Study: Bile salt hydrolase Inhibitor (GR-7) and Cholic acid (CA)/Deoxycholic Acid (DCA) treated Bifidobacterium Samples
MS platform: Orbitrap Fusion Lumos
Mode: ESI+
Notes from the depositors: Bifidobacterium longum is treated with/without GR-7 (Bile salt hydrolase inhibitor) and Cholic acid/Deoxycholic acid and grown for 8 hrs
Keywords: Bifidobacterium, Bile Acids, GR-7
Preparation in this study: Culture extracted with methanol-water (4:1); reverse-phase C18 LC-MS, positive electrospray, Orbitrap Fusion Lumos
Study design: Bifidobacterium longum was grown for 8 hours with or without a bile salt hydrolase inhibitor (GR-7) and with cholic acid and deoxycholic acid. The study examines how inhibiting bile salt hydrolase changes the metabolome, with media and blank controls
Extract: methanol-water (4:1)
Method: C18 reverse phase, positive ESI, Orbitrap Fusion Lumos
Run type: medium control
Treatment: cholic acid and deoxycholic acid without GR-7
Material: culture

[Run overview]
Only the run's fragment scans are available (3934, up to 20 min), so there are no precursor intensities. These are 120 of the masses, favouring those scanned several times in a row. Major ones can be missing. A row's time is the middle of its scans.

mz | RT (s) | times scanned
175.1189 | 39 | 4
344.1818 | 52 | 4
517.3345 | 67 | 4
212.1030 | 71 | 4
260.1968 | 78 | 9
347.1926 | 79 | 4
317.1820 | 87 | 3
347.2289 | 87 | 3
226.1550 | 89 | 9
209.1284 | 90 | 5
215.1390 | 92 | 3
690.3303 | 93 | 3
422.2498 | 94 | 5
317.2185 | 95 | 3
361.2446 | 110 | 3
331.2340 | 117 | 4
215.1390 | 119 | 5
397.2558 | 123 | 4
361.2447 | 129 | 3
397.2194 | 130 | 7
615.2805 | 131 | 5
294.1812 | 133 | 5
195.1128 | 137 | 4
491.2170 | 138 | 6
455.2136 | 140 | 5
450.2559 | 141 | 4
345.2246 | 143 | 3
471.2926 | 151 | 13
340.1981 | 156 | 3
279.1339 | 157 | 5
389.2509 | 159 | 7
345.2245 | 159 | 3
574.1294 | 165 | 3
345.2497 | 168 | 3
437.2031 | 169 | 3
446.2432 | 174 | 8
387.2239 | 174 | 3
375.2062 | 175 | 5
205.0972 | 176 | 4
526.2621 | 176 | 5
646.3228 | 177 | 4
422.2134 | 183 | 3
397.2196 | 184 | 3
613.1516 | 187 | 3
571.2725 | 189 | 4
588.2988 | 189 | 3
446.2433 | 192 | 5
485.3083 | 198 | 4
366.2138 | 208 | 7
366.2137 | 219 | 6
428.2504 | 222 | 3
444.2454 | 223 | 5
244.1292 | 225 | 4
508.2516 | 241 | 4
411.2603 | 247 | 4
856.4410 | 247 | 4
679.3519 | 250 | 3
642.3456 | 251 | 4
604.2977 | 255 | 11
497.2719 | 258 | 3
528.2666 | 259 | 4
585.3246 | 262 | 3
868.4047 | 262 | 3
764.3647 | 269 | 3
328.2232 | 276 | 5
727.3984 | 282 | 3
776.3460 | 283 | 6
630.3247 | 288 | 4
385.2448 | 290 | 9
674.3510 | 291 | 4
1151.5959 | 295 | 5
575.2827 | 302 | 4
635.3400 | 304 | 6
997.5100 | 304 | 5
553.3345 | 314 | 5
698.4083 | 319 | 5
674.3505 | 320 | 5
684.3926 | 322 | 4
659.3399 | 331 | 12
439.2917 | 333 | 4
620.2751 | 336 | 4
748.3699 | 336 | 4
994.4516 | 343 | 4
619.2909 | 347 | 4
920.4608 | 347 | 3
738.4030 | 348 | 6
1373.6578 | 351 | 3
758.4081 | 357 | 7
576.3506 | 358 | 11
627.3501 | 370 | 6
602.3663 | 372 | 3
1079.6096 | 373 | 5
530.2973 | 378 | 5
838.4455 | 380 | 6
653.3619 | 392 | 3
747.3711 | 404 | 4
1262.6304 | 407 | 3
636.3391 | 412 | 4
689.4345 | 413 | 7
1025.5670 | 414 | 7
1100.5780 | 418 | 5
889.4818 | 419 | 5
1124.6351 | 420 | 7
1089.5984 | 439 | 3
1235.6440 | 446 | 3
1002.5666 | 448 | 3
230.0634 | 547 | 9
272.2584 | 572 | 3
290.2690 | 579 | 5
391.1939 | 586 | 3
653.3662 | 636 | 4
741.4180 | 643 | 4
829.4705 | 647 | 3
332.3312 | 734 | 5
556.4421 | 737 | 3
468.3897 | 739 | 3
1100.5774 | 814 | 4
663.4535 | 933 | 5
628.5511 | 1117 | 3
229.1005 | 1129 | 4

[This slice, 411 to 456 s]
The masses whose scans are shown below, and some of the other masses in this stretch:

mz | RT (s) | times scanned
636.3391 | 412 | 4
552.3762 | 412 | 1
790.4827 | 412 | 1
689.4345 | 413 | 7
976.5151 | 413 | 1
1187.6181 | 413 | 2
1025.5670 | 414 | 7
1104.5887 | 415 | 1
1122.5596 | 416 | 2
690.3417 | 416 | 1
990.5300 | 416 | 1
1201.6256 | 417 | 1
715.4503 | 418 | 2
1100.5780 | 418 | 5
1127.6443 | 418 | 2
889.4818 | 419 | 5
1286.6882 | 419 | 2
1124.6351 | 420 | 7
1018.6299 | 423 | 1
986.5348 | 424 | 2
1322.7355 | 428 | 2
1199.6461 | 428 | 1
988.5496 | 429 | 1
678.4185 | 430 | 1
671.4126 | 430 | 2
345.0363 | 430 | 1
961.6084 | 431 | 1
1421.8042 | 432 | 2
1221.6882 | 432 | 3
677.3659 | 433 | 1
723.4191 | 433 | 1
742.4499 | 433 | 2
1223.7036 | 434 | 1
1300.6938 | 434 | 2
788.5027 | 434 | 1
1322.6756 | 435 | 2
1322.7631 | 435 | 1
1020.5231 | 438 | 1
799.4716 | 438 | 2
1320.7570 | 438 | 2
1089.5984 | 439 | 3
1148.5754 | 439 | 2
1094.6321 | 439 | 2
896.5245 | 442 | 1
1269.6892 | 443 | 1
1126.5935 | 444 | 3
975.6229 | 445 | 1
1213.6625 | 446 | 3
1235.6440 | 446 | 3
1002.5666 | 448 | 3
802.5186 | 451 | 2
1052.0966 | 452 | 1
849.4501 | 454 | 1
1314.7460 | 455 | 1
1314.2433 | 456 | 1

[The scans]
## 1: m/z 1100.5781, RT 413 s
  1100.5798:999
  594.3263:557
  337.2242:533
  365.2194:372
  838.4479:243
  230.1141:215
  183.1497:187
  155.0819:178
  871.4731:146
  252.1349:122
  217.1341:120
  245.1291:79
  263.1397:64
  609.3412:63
Fragments: 365.2194 C19H25N8+, 183.1497 C10H19N2O+. Ion formula C55H78N11O13+; adduct and structure open.

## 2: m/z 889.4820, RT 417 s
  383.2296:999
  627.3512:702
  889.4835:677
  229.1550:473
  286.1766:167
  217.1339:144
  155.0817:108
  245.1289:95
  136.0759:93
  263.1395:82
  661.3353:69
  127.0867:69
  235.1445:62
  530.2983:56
Fragment formulas: 229.1550 C11H21N2O3+, 217.1339 C13H17N2O+. [M+H]+ of C46H64N8O10; a weak lead is CCC(C)C(NC(=O)C1CCCN1C(=O)CNC(=O)C1CCCN1C(=O)C(Cc1ccccc1)NC(=O)C1CCCN1C(=O)C(Cc1ccc(O)cc1)NC(=O)C(N)C(C)C)C(=O)O or something close to it. Class: Carboxylic acids and derivatives.
Structure candidates for C46H64N8O10 [M+H]+, most likely first: CCC(C)C(NC(=O)C1CCCN1C(=O)CNC(=O)C1CCCN1C(=O)C(Cc1ccccc1)NC(=O)C1CCCN1C(=O)C(Cc1ccc(O)cc1)NC(=O)C(N)C(C)C)C(=O)O 38%; other 62%

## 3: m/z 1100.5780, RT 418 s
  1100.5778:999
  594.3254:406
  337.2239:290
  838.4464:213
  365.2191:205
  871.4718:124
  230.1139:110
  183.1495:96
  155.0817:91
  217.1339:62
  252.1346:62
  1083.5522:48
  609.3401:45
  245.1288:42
Precursor loses NH3 to 1083.5522. Assigned product ions: 1083.5522 C55H75N10O13+, 337.2239 C17H29N4O3+, 252.1346 C12H18N3O3+, 217.1339 C13H17N2O+, 183.1495 C10H19N2O+, 155.0817 C7H11N2O2+. Ion formula C55H78N11O13+; adduct and structure open.

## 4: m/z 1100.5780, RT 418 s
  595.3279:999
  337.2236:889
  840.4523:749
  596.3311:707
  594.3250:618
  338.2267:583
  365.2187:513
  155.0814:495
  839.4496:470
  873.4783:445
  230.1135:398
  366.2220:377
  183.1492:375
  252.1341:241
Fragment formulas: 366.2220 C27H28N+, 337.2236 C17H29N4O3+, 252.1341 C12H18N3O3+, 230.1135 C9H16N3O4+, 183.1492 C10H19N2O+, 155.0814 C7H11N2O2+. Tentative composition C55H78N11O13+.

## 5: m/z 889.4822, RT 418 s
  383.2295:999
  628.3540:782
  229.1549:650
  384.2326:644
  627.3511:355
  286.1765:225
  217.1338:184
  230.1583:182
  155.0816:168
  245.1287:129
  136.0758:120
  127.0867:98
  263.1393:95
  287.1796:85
Fragments: 628.3540 C29H50N5O10+, 384.2326 C27H30NO+, 245.1287 C14H17N2O2+, 229.1549 C11H21N2O3+, 217.1338 C13H17N2O+, 155.0816 C7H11N2O2+. [M+H]+ of C46H64N8O10; a weak lead is CCC(C)C(NC(=O)C1CCCN1C(=O)CNC(=O)C1CCCN1C(=O)C(Cc1ccccc1)NC(=O)C1CCCN1C(=O)C(Cc1ccc(O)cc1)NC(=O)C(N)C(C)C)C(=O)O or something close to it.
Structure candidates for C46H64N8O10 [M+H]+, most likely first: CCC(C)C(NC(=O)C1CCCN1C(=O)CNC(=O)C1CCCN1C(=O)C(Cc1ccccc1)NC(=O)C1CCCN1C(=O)C(Cc1ccc(O)cc1)NC(=O)C(N)C(C)C)C(=O)O 38%; other 62%

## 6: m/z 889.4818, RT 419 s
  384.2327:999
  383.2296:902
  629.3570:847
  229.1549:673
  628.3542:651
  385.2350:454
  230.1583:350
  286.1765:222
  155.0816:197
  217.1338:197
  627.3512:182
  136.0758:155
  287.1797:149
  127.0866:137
Assigned product ions: 384.2327 C27H30NO+, 229.1549 C11H21N2O3+. [M+H]+ of C46H64N8O10; a weak lead is CCC(C)C(NC(=O)C1CCCN1C(=O)CNC(=O)C1CCCN1C(=O)C(Cc1ccccc1)NC(=O)C1CCCN1C(=O)C(Cc1ccc(O)cc1)NC(=O)C(N)C(C)C)C(=O)O or something close to it.

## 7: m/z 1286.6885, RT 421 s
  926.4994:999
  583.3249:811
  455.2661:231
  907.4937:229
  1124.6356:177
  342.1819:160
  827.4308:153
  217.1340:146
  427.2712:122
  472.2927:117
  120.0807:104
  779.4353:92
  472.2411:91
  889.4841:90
Precursor loses C6H10O5 to 1124.6356. Fragments with one fitting formula: 120.0807 C8H10N+.

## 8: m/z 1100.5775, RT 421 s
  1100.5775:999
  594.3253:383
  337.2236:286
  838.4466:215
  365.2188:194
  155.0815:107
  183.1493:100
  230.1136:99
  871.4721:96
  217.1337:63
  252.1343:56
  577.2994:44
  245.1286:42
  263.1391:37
Peaks explained: 337.2236 C17H29N4O3+, 155.0815 C7H11N2O2+. Ion formula C55H78N11O13+; adduct and structure open. Class: Carboxylic acids and derivatives.

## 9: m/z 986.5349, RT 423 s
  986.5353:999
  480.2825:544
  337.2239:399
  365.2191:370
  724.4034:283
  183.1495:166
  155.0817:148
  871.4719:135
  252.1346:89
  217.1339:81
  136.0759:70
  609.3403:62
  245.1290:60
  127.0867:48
Assigned ions: 337.2239 C17H29N4O3+, 183.1495 C10H19N2O+. [M+H]+ of C51H71N9O11; a weak lead is CCC(C)C(NC(=O)C1CCCN1C(=O)CNC(=O)C1CCCN1C(=O)C(Cc1ccccc1)NC(=O)C1CCCN1C(=O)C(Cc1ccc(O)cc1)NC(=O)C(N)C(C)C)C(=O)N1CCCC1C(=O)O or something close to it.

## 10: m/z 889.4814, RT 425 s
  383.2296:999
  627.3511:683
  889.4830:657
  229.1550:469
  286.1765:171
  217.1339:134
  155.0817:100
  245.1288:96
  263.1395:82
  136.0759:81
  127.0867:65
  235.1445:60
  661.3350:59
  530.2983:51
Fragments: 229.1550 C11H21N2O3+, 217.1339 C13H17N2O+. [M+H]+ of C46H64N8O10; a weak lead is CCC(C)C(NC(=O)C1CCCN1C(=O)CNC(=O)C1CCCN1C(=O)C(Cc1ccccc1)NC(=O)C1CCCN1C(=O)C(Cc1ccc(O)cc1)NC(=O)C(N)C(C)C)C(=O)O or something close to it.
Structure candidates for C46H64N8O10 [M+H]+, most likely first: CCC(C)C(NC(=O)C1CCCN1C(=O)CNC(=O)C1CCCN1C(=O)C(Cc1ccccc1)NC(=O)C1CCCN1C(=O)C(Cc1ccc(O)cc1)NC(=O)C(N)C(C)C)C(=O)O 38%; other 62%

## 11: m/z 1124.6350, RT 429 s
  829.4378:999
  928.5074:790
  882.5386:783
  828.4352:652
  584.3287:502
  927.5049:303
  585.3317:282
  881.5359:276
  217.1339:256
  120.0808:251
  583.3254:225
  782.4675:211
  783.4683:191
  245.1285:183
Fragments with one fitting formula: 120.0808 C8H10N+. Possible markers: 120.0808 (phenylalanine immonium).

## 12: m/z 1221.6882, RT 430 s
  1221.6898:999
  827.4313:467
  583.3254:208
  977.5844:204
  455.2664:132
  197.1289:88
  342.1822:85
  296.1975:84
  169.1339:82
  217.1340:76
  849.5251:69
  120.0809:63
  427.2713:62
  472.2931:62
Assigned ions: 296.1975 C15H26N3O3+, 197.1289 C10H17N2O2+, 169.1339 C9H17N2O+. Tentative composition C60H93N12O15+.

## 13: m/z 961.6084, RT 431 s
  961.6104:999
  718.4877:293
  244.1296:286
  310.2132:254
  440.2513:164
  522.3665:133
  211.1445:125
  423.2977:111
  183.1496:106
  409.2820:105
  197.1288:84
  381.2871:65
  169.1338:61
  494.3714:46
Fragment formulas: 423.2977 C23H35N8+, 310.2132 C16H28N3O3+, 211.1445 C11H19N2O2+, 183.1496 C10H19N2O+. Tentative composition C47H81N10O11+.

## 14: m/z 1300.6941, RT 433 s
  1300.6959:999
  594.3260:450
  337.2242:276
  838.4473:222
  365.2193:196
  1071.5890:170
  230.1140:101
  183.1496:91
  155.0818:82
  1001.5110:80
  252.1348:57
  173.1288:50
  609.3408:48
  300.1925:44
Peaks explained: 365.2193 C19H25N8+, 337.2242 C17H29N4O3+, 252.1348 C12H18N3O3+, 183.1496 C10H19N2O+, 173.1288 C8H17N2O2+, 155.0818 C7H11N2O2+. Tentative composition C64H94N13O16+.

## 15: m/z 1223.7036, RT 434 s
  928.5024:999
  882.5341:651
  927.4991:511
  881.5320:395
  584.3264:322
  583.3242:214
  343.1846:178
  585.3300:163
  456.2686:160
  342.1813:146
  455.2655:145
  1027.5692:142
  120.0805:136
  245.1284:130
Fragments with one fitting formula: 120.0805 C8H10N+.

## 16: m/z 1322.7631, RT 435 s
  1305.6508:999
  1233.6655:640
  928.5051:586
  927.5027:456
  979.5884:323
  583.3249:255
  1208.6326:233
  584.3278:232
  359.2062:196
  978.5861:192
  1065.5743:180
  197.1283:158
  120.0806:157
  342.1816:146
Fragments with one fitting formula: 120.0806 C8H10N+. Possible markers: 120.0806 (phenylalanine immonium).

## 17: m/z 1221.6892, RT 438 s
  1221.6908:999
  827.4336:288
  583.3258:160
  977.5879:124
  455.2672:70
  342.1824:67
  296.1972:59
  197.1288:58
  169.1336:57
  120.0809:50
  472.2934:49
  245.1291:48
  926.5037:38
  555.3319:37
Fragments: 472.2934 C26H34N9+, 296.1972 C15H26N3O3+, 245.1291 C14H17N2O2+, 197.1288 C10H17N2O2+, 169.1336 C9H17N2O+, 120.0809 C8H10N+. Tentative composition C60H93N12O15+.

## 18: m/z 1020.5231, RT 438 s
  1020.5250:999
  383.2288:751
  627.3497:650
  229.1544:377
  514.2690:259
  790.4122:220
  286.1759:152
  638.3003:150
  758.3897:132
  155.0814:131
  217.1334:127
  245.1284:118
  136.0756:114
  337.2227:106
Fragments with one fitting formula: 155.0814 C7H11N2O2+, 136.0756 C8H10NO+. Possible markers: 136.0756 (tyrosine immonium).

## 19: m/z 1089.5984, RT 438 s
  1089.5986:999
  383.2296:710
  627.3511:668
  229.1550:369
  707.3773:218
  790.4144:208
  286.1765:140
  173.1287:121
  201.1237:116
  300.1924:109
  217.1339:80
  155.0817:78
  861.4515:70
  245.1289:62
Assigned ions: 245.1289 C14H17N2O2+, 229.1550 C11H21N2O3+, 217.1339 C13H17N2O+, 201.1237 C9H17N2O3+, 173.1287 C8H17N2O2+, 155.0817 C7H11N2O2+. [M+H]+ of C55H80N10O13; a weak lead is CCC(C)C(NC(=O)C1CCCN1C(=O)CNC(=O)C1CCCN1C(=O)C(Cc1ccccc1)NC(=O)C1CCCN1C(=O)C(Cc1ccc(O)cc1)NC(=O)C(NC(=O)C(CC(C)C)NC(=O)C(N)CO)C(C)C)C(=O)O or something close to it.

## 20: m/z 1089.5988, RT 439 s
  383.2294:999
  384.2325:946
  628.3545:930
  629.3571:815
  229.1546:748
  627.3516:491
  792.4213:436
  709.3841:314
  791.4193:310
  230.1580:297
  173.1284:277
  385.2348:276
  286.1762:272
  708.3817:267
Assigned ions: 792.4213 C47H58N3O8+, 384.2325 C27H30NO+, 229.1546 C11H21N2O3+, 173.1284 C8H17N2O2+. [M+H]+ of C55H80N10O13; a weak lead is CCC(C)C(NC(=O)C1CCCN1C(=O)CNC(=O)C1CCCN1C(=O)C(Cc1ccccc1)NC(=O)C1CCCN1C(=O)C(Cc1ccc(O)cc1)NC(=O)C(NC(=O)C(CC(C)C)NC(=O)C(N)CO)C(C)C)C(=O)O or something close to it.

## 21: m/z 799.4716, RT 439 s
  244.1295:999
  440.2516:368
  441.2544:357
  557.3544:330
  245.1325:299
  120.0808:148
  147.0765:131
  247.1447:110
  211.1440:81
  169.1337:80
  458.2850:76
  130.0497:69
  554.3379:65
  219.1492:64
Fragments with one fitting formula: 169.1337 C9H17N2O+, 147.0765 C5H11N2O3+, 130.0497 C5H8NO3+, 120.0808 C8H10N+.

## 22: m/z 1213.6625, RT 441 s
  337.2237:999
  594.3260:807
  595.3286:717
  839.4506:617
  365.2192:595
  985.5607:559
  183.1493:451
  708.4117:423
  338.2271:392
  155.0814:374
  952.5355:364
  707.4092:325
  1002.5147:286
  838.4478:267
Tentative composition C61H89N12O14+.

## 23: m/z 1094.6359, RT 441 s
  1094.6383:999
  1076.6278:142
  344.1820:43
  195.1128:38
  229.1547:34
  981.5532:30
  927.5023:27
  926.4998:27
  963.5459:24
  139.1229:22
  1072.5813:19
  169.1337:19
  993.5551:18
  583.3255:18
Fragments with one fitting formula: 169.1337 C9H17N2O+, 139.1229 C8H15N2+.

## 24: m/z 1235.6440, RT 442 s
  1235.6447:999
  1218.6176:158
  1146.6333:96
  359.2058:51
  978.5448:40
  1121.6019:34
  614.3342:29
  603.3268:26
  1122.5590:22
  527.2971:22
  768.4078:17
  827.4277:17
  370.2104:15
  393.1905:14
Precursor loses NH3 to 1218.6176. [M+Na]+ of C61H88N12O14; a weak lead is CCC(C)C(NC(=O)C1CCCN1C(=O)CNC(=O)C1CCCN1C(=O)C(Cc1ccccc1)NC(=O)C1CCCN1C(=O)C(Cc1ccc(O)cc1)NC(=O)C(NC(=O)C(N)CC(C)C)C(C)C)C(=O)N1CCCC1C(=O)NC(CC(N)=O)C(=O)O or something close to it. This ion alone may not settle the call.

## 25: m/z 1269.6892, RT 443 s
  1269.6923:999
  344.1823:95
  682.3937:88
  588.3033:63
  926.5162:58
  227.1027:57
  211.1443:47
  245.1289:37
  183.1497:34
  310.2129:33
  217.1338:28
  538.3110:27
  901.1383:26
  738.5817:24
No annotation.

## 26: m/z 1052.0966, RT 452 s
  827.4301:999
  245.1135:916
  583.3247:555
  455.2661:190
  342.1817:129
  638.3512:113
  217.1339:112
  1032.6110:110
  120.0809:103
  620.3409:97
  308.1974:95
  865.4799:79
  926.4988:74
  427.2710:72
Fragments with one fitting formula: 120.0809 C8H10N+.

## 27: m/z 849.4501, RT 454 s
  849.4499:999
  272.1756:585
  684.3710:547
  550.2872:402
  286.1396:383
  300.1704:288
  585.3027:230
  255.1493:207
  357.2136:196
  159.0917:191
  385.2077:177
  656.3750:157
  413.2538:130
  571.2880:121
Fragment formulas: 684.3710 C34H50N7O8+, 550.2872 C26H40N5O8+, 272.1756 C16H22N3O+. [M+H]+ of C43H60N8O10; a weak lead is CCC(C)C(NC(=O)C(N)Cc1c[nH]c2ccccc12)C(=O)NC(CC(C)C)C(=O)NCC(=O)NC(CC(=O)O)C(=O)NC(C(=O)NC(Cc1ccccc1)C(=O)O)C(C)C or something close to it. Class: Polypeptides.

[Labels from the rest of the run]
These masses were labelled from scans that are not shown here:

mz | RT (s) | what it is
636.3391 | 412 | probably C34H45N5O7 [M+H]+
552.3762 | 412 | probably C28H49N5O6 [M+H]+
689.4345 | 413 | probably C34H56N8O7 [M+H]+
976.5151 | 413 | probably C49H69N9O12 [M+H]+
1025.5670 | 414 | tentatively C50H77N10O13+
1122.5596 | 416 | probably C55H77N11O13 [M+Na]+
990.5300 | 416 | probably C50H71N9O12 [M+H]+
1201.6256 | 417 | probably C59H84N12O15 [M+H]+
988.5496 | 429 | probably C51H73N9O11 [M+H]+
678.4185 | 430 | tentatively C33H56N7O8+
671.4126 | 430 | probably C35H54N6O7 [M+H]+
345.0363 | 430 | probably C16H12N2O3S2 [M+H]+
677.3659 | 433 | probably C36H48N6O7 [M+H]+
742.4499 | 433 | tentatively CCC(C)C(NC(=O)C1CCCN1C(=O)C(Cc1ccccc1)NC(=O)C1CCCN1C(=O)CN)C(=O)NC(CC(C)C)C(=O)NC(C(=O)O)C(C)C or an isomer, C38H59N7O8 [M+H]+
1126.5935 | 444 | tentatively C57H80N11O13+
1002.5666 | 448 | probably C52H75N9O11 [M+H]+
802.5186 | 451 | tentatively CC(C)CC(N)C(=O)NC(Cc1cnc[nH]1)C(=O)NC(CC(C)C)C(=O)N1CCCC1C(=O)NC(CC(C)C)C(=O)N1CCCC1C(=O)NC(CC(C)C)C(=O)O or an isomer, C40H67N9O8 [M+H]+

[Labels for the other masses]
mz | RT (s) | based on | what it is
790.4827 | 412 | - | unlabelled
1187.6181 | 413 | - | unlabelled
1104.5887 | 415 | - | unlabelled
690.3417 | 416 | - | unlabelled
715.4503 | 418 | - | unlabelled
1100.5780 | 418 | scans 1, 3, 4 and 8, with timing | probably [M+H]+ of the molecule that gives 1122.5596 (C55H77N11O13)
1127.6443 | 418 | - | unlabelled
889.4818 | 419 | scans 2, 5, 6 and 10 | tentatively CCC(C)C(NC(=O)C1CCCN1C(=O)CNC(=O)C1CCCN1C(=O)C(Cc1ccccc1)NC(=O)C1CCCN1C(=O)C(Cc1ccc(O)cc1)NC(=O)C(N)C(C)C)C(=O)O or an isomer, C46H64N8O10 [M+H]+
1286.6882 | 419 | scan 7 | unlabelled
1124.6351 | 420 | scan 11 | unlabelled
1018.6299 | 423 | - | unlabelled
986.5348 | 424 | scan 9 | tentatively CCC(C)C(NC(=O)C1CCCN1C(=O)CNC(=O)C1CCCN1C(=O)C(Cc1ccccc1)NC(=O)C1CCCN1C(=O)C(Cc1ccc(O)cc1)NC(=O)C(N)C(C)C)C(=O)N1CCCC1C(=O)O or an isomer, C51H71N9O11 [M+H]+
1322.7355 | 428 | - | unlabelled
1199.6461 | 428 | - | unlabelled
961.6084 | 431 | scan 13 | tentatively C47H81N10O11+
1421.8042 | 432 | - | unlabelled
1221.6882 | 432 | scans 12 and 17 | tentatively C60H93N12O15+
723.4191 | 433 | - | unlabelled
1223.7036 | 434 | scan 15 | unlabelled
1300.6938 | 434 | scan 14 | tentatively C64H94N13O16+
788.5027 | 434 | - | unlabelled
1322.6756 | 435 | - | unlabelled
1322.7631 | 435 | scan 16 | unlabelled
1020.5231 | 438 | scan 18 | unlabelled
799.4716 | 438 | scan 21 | unlabelled
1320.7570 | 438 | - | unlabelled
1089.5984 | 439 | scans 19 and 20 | tentatively CCC(C)C(NC(=O)C1CCCN1C(=O)CNC(=O)C1CCCN1C(=O)C(Cc1ccccc1)NC(=O)C1CCCN1C(=O)C(Cc1ccc(O)cc1)NC(=O)C(NC(=O)C(CC(C)C)NC(=O)C(N)CO)C(C)C)C(=O)O or an isomer, C55H80N10O13 [M+H]+
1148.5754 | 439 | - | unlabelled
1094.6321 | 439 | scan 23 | unlabelled
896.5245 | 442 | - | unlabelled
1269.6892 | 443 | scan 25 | unlabelled
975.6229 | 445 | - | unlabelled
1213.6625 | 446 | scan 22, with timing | probably [M+H]+ of the molecule that gives 1235.6440 (C61H88N12O14)
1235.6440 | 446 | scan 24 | tentatively CCC(C)C(NC(=O)C1CCCN1C(=O)CNC(=O)C1CCCN1C(=O)C(Cc1ccccc1)NC(=O)C1CCCN1C(=O)C(Cc1ccc(O)cc1)NC(=O)C(NC(=O)C(N)CC(C)C)C(C)C)C(=O)N1CCCC1C(=O)NC(CC(N)=O)C(=O)O or an isomer, C61H88N12O14 [M+Na]+
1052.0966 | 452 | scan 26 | unlabelled
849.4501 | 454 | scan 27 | tentatively CCC(C)C(NC(=O)C(N)Cc1c[nH]c2ccccc12)C(=O)NC(CC(C)C)C(=O)NCC(=O)NC(CC(=O)O)C(=O)NC(C(=O)NC(Cc1ccccc1)C(=O)O)C(C)C or an isomer, C43H60N8O10 [M+H]+
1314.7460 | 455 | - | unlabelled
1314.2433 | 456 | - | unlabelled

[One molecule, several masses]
- At 416 s, 2 masses probably come from one molecule, C55H77N11O13: 1122.5596 [M+Na]+ and 1100.5780 [M+H]+.
- At 446 s, 2 masses probably come from one molecule, tentatively CCC(C)C(NC(=O)C1CCCN1C(=O)CNC(=O)C1CCCN1C(=O)C(Cc1ccccc1)NC(=O)C1CCCN1C(=O)C(Cc1ccc(O)cc1)NC(=O)C(NC(=O)C(N)CC(C)C)C(C)C)C(=O)N1CCCC1C(=O)NC(CC(N)=O)C(=O)O or an isomer (C61H88N12O14): 1235.6440 [M+Na]+ and 1213.6625 [M+H]+.